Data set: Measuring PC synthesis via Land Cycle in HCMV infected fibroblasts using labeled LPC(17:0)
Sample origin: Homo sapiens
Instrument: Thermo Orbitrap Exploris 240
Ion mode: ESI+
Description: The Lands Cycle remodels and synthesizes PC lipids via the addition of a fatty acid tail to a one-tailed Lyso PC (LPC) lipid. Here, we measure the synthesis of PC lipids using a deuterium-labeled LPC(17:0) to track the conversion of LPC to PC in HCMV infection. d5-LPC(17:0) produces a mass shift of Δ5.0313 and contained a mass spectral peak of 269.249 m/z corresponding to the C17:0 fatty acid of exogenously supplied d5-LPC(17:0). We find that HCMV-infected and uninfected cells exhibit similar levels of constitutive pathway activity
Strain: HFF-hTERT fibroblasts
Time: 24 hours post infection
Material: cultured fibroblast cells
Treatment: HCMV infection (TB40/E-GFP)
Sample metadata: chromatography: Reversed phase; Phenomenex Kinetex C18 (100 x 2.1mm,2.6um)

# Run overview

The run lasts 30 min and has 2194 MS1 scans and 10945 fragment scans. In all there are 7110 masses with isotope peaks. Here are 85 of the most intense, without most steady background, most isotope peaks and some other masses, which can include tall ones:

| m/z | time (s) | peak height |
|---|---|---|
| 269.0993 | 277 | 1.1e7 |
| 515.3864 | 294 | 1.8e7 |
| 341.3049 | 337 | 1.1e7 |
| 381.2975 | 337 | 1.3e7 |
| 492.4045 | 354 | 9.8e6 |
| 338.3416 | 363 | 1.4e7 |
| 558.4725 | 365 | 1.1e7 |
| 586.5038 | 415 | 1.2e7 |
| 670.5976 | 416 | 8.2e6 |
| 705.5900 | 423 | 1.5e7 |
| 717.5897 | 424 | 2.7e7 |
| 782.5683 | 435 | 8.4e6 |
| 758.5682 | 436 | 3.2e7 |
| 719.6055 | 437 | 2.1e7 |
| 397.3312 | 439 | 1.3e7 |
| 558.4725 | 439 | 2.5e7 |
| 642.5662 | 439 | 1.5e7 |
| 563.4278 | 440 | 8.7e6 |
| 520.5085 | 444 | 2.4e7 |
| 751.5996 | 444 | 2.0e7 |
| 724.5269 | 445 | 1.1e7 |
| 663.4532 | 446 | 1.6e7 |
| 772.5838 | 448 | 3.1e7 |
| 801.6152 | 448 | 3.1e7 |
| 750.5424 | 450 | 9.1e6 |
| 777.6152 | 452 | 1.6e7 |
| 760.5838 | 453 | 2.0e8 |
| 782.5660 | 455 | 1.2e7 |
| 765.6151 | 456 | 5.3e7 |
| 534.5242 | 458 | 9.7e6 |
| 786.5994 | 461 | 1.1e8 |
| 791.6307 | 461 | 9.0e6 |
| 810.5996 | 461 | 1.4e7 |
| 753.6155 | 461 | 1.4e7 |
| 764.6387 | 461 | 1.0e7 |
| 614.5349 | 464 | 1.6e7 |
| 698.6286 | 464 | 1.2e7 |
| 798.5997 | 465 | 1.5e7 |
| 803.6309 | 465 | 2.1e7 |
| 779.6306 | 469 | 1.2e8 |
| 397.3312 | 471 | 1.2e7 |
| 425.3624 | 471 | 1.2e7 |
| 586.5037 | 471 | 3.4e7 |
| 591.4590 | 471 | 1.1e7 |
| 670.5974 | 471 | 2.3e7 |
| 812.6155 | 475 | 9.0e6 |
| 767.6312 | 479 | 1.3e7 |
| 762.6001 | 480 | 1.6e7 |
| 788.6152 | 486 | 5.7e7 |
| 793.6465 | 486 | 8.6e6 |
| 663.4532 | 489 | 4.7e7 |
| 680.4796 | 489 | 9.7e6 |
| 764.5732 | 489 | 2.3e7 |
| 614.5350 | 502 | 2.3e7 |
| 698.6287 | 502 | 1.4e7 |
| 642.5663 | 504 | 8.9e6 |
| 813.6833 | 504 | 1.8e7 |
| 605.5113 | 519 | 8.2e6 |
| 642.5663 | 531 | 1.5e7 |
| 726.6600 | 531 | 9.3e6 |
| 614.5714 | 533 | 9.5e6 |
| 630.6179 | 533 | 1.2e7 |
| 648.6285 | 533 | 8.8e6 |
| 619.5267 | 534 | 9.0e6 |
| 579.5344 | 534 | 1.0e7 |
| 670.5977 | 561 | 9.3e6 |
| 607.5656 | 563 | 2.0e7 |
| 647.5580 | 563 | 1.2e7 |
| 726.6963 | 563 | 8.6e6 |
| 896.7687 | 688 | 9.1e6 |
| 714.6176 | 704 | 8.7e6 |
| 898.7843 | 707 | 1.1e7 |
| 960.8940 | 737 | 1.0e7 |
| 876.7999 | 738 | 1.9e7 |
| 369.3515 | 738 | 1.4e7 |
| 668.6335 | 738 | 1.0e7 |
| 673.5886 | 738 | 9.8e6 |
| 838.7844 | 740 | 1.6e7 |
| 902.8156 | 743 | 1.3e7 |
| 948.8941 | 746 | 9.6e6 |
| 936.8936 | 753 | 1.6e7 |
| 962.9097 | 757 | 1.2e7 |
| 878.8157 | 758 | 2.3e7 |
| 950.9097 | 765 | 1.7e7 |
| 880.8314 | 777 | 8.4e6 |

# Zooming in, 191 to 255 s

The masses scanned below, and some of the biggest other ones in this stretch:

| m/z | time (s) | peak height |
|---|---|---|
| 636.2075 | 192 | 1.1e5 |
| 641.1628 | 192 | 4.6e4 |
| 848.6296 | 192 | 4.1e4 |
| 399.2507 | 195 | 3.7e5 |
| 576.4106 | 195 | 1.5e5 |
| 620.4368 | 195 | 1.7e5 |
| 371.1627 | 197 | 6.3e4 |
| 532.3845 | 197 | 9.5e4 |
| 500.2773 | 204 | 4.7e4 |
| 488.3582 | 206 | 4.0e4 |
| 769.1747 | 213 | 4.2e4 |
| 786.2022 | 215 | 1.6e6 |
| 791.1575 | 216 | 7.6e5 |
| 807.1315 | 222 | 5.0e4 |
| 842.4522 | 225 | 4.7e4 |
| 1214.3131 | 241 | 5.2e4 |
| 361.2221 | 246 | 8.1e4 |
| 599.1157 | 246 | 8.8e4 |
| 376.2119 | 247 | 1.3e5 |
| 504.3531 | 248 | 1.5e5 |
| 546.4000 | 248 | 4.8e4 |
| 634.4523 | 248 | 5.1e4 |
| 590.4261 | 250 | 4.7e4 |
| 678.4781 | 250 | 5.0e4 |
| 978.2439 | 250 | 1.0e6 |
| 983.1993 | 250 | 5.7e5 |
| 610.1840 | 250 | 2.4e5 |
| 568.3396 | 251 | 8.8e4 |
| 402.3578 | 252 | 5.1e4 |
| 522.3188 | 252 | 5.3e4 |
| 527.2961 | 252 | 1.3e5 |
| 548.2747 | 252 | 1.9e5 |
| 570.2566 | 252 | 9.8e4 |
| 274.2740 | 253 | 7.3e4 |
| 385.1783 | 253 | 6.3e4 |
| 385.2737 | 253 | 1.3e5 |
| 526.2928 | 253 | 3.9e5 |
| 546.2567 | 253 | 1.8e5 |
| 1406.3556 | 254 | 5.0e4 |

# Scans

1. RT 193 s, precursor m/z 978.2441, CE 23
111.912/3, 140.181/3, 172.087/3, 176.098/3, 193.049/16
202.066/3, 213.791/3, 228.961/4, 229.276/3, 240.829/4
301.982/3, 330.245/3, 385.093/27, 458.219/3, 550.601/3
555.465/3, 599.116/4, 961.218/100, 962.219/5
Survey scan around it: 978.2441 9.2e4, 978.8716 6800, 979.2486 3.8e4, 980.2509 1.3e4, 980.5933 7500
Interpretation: Likely O=C1OCCOC(=O)c2ccc(cc2)C(=O)OCCOC(=O)c2ccc(cc2)C(=O)OCCOC(=O)c2ccc(cc2)C(=O)OCCOC(=O)c2ccc(cc2)C(=O)OCCOC(=O)c2ccc1cc2 (C50H40O20, [M+NH4]+).
Possible structures for C50H40O20 [M+NH4]+ (probability): O=C1OCCOC(=O)c2ccc(cc2)C(=O)OCCOC(=O)c2ccc(cc2)C(=O)OCCOC(=O)c2ccc(cc2)C(=O)OCCOC(=O)c2ccc(cc2)C(=O)OCCOC(=O)c2ccc1cc2 (78%); other (22%)
Annotated peaks: 961.218: C50H41O20+ (NH3 lost); 599.116: C32H23O12+; 385.093: C20H17O8+; 193.049: C10H9O4+

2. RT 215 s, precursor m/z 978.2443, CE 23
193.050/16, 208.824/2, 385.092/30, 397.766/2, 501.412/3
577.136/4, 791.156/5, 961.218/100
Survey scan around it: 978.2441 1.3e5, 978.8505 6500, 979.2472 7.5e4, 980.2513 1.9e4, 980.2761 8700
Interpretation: Likely O=C1OCCOC(=O)c2ccc(cc2)C(=O)OCCOC(=O)c2ccc(cc2)C(=O)OCCOC(=O)c2ccc(cc2)C(=O)OCCOC(=O)c2ccc(cc2)C(=O)OCCOC(=O)c2ccc1cc2 (C50H40O20, [M+NH4]+).
Possible structures for C50H40O20 [M+NH4]+ (probability): O=C1OCCOC(=O)c2ccc(cc2)C(=O)OCCOC(=O)c2ccc(cc2)C(=O)OCCOC(=O)c2ccc(cc2)C(=O)OCCOC(=O)c2ccc(cc2)C(=O)OCCOC(=O)c2ccc1cc2 (80%); other (20%)
Annotated peaks: 961.218: C50H41O20+ (NH3 lost); 385.092: C20H17O8+; 193.050: C10H9O4+

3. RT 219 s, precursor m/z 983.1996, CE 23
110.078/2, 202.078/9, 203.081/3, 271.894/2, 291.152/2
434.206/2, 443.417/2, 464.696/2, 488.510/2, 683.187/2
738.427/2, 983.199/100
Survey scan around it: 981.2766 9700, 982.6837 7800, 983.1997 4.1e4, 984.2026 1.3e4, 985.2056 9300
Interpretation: This mass peaks at the same time as that of scan 1, and the two masses fit one molecule, C50H40O20, as [M+NH4]+ there and [M+Na]+ here. That would make the ion C50H40NaO20+.

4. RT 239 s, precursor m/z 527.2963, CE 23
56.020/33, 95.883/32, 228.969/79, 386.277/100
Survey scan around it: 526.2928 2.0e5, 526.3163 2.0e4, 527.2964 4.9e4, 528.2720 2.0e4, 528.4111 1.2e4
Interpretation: Tentative composition C27H45NO7P+. What was isolated is the M+1 isotope of that ion.

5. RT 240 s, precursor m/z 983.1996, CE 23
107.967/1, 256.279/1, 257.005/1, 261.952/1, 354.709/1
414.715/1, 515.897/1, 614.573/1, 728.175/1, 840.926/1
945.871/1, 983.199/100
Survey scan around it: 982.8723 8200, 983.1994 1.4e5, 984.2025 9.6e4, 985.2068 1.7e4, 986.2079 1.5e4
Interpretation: This mass peaks at the same time as that of scan 1, and the two masses fit one molecule, C50H40O20, as [M+NH4]+ there and [M+Na]+ here. So this ion is probably C50H40NaO20+.

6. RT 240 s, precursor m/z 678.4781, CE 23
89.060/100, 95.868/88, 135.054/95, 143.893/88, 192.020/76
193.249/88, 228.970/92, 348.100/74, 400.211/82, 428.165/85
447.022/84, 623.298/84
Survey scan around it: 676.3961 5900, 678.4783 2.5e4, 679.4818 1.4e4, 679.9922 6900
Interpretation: Tentative composition C35H68NO11+. A better scan would help confirm this. Some main peaks are unassigned, so the spectrum may be mixed.

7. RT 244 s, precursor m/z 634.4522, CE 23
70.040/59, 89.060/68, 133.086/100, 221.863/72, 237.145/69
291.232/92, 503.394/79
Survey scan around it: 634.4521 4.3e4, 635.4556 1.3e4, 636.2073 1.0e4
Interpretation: [M+NH4]+ of C33H60O10; best candidate, uncertain: Nonoxynol-9, CCCCCCCCCc1ccc(OCCOCCOCCOCCOCCOCCOCCOCCOCCO)cc1.
Possible structures for C33H60O10 [M+NH4]+ (probability): Nonoxynol-9, CCCCCCCCCc1ccc(OCCOCCOCCOCCOCCOCCOCCOCCOCCO)cc1 (69%); other (31%)
Annotated peaks: 503.394: C28H55O7+ (C5H9NO3 lost); 291.232: C19H31O2+; 133.086: C6H13O3+; 89.060: C4H9O2+

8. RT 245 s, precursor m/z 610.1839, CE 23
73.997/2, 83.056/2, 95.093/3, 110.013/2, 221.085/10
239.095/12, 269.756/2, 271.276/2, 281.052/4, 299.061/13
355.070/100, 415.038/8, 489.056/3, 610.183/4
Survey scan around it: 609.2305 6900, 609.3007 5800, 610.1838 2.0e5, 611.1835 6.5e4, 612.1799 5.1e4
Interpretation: Reads as siloxane background ion.

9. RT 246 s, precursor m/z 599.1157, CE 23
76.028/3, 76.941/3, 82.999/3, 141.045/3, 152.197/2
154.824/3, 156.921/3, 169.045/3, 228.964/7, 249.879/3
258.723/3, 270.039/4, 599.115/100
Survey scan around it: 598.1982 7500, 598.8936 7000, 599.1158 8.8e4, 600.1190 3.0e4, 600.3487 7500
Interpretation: Tentative composition C30H24NaO12+. A better scan would help confirm this.

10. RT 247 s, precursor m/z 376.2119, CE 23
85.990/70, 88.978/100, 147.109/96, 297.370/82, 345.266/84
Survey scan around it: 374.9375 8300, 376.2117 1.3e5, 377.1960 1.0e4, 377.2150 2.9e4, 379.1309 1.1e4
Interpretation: Tentative composition C21H30NO5+. Another ion of the same compound would help confirm this. Some main peaks are unassigned, so the spectrum may be mixed.

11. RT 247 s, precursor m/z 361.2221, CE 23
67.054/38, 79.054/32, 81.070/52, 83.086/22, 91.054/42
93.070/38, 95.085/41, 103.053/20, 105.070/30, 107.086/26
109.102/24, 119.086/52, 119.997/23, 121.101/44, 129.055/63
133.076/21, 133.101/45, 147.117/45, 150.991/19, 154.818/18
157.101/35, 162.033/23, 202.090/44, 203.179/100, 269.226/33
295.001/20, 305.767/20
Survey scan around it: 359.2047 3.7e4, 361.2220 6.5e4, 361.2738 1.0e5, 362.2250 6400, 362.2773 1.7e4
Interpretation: [M+H]+ of C18H32O7; best candidate, uncertain: Tributyl citrate, CCCCOC(=O)CC(O)(CC(=O)OCCCC)C(=O)OCCCC. A better scan would help confirm this. The spectrum may be mixed.
Possible structures for C18H32O7 [M+H]+ (probability): Tributyl citrate, CCCCOC(=O)CC(O)(CC(=O)OCCCC)C(=O)OCCCC (57%); CCCCOC(=O)CC(O)(CC(=O)OCC(C)C)C(=O)OCCCC (4%); other (39%)
Annotated peaks: 203.179: C15H23+; 157.101: C12H13+; 147.117: C11H15+; 133.101: C10H13+; 129.055: C6H9O3+; 121.101: C9H13+; 119.086: C9H11+; 109.102: C8H13+; 107.086: C8H11+; 105.070: C8H9+; 103.053: C8H7+; 95.085: C7H11+; 93.070: C7H9+; 91.054: C7H7+; 83.086: C6H11+; 81.070: C6H9+; 79.054: C6H7+; 67.054: C5H7+

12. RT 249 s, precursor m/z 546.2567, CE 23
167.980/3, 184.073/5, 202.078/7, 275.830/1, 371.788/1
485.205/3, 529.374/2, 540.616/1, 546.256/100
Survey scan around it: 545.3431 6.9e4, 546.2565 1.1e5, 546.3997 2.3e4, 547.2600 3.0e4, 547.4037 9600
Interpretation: Tentative formulas, best first: C29H37N3NaO6+, score 0.39. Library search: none.

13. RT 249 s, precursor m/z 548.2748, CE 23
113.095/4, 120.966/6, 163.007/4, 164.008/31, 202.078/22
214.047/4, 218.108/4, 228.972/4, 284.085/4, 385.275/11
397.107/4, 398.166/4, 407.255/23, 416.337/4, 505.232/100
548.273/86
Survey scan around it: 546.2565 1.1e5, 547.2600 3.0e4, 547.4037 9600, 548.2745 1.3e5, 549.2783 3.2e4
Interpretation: Tentatively the lipid LPE 22:6 (C27H44NO7P, [M+Na]+).
Annotated peaks: 548.273: C27H44NNaO7P+ (precursor); 505.232: C25H39NaO7P+ (C2H5N lost); 407.255: C25H36NaO3+ (C2H8NO4P lost); 385.275: C25H37O3+ (C2H7NNaO4P lost); 164.008: C2H8NNaO4P+

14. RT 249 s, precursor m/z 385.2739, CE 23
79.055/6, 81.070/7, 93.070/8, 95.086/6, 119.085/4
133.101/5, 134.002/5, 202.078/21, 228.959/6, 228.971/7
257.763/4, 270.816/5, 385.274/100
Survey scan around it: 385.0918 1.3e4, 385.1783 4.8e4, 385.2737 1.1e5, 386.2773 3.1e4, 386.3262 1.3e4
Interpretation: Elutes with scan 13, whose fragments include this mass, so it may be a piece formed before the scan. Without that clue: Tentative composition C25H37O3+. A better scan would help confirm this.

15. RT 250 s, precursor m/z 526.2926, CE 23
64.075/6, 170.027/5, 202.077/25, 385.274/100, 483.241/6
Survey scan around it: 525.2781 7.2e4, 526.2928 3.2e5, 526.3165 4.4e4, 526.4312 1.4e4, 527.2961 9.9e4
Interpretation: Comes out with scan 13, and the two masses fit one molecule, C27H44NO7P, as [M+Na]+ there and [M+H]+ here. Level 3: LPE 22:6 | C27H44NO7P | [M+H]+.
Annotated peaks: 385.274: C25H37O3+ (C2H8NO4P lost)

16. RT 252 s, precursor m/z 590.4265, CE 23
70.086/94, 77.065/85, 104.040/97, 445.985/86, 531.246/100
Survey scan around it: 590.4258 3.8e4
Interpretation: Tentative composition C31H60NO9+. A better scan would help confirm this. Some main peaks are unassigned, so the spectrum may be mixed.

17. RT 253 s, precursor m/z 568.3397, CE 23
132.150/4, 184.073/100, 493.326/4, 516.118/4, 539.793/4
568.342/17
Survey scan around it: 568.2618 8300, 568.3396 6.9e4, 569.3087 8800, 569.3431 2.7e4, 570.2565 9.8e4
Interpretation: Tentatively the lipid LPC 22:6 (C30H50NO7P, [M+H]+).
Annotated peaks: 568.342: C30H51NO7P+ (precursor); 184.073: C5H15NO4P+

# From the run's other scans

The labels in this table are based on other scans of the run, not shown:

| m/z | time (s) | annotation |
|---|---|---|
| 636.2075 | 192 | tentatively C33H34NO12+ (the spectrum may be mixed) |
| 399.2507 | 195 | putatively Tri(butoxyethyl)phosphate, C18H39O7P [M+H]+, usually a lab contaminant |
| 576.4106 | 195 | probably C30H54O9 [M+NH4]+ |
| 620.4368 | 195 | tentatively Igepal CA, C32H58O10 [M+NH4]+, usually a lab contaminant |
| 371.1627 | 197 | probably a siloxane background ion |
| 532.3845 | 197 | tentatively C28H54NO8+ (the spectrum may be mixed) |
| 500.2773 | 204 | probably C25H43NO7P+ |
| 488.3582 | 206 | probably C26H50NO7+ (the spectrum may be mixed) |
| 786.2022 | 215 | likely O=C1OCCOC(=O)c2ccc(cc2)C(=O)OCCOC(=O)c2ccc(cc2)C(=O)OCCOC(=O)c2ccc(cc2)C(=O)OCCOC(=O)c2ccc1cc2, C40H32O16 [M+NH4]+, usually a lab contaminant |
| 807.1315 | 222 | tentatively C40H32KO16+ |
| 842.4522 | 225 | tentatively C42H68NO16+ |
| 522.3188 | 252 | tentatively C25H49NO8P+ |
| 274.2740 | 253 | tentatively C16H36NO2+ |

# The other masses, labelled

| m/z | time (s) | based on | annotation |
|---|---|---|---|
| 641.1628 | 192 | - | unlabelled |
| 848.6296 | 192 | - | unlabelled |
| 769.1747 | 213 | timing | probably [M+H]+ of the molecule that gives 786.2022 (C40H32O16), usually a lab contaminant |
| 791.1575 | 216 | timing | probably [M+Na]+ of the molecule that gives 786.2022 (C40H32O16), usually a lab contaminant |
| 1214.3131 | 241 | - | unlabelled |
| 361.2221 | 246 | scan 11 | tentatively Tributyl citrate, C18H32O7 [M+H]+ (the spectrum may be mixed), usually a lab contaminant |
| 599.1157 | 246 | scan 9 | tentatively C30H24NaO12+ |
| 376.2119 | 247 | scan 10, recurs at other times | tentatively C21H30NO5+ (the spectrum may be mixed) (perhaps background, or a peak's tail) |
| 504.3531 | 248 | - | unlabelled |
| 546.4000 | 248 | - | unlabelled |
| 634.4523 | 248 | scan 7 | tentatively Nonoxynol-9, C33H60O10 [M+NH4]+, usually a lab contaminant |
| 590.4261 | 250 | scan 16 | tentatively C31H60NO9+ (the spectrum may be mixed) |
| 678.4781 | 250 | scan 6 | tentatively C35H68NO11+ (the spectrum may be mixed) |
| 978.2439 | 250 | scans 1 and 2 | likely O=C1OCCOC(=O)c2ccc(cc2)C(=O)OCCOC(=O)c2ccc(cc2)C(=O)OCCOC(=O)c2ccc(cc2)C(=O)OCCOC(=O)c2ccc(cc2)C(=O)OCCOC(=O)c2ccc1cc2, C50H40O20 [M+NH4]+, usually a lab contaminant |
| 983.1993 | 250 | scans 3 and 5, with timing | probably [M+Na]+ of the molecule that gives 978.2439 (C50H40O20), usually a lab contaminant |
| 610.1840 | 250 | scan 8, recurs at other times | probably a siloxane background ion (perhaps background, or a peak's tail) |
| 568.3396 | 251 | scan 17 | tentatively LPC 22:6, C30H50NO7P [M+H]+ |
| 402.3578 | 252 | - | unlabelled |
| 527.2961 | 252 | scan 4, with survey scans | probably an isotope peak of 526.2928 |
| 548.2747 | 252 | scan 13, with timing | probably [M+Na]+ of the molecule that gives 526.2928 (LPE 22:6) |
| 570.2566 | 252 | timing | probably [M+2Na-H]+ of the molecule that gives 526.2928 (LPE 22:6) |
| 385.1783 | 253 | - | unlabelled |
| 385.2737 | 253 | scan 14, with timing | C25H37O3+, probably an in-source fragment of the molecule that gives 526.2928 (LPE 22:6) |
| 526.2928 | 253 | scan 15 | LPE 22:6, C27H44NO7P [M+H]+ |
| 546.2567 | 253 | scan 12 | unlabelled |
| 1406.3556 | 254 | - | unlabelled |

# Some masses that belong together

- At 215 s, 3 masses probably come from one molecule, likely O=C1OCCOC(=O)c2ccc(cc2)C(=O)OCCOC(=O)c2ccc(cc2)C(=O)OCCOC(=O)c2ccc(cc2)C(=O)OCCOC(=O)c2ccc1cc2 (C40H32O16), usually a lab contaminant: 786.2022 [M+NH4]+, 769.1747 [M+H]+ and 791.1575 [M+Na]+.
- At 250 s, 2 masses probably come from one molecule, likely O=C1OCCOC(=O)c2ccc(cc2)C(=O)OCCOC(=O)c2ccc(cc2)C(=O)OCCOC(=O)c2ccc(cc2)C(=O)OCCOC(=O)c2ccc(cc2)C(=O)OCCOC(=O)c2ccc1cc2 (C50H40O20), usually a lab contaminant: 978.2439 [M+NH4]+ and 983.1993 [M+Na]+.
- At 253 s, 4 masses probably come from one molecule, LPE 22:6 (C27H44NO7P): 526.2928 [M+H]+, 548.2747 [M+Na]+, 570.2566 [M+2Na-H]+ and 385.2737 fragment.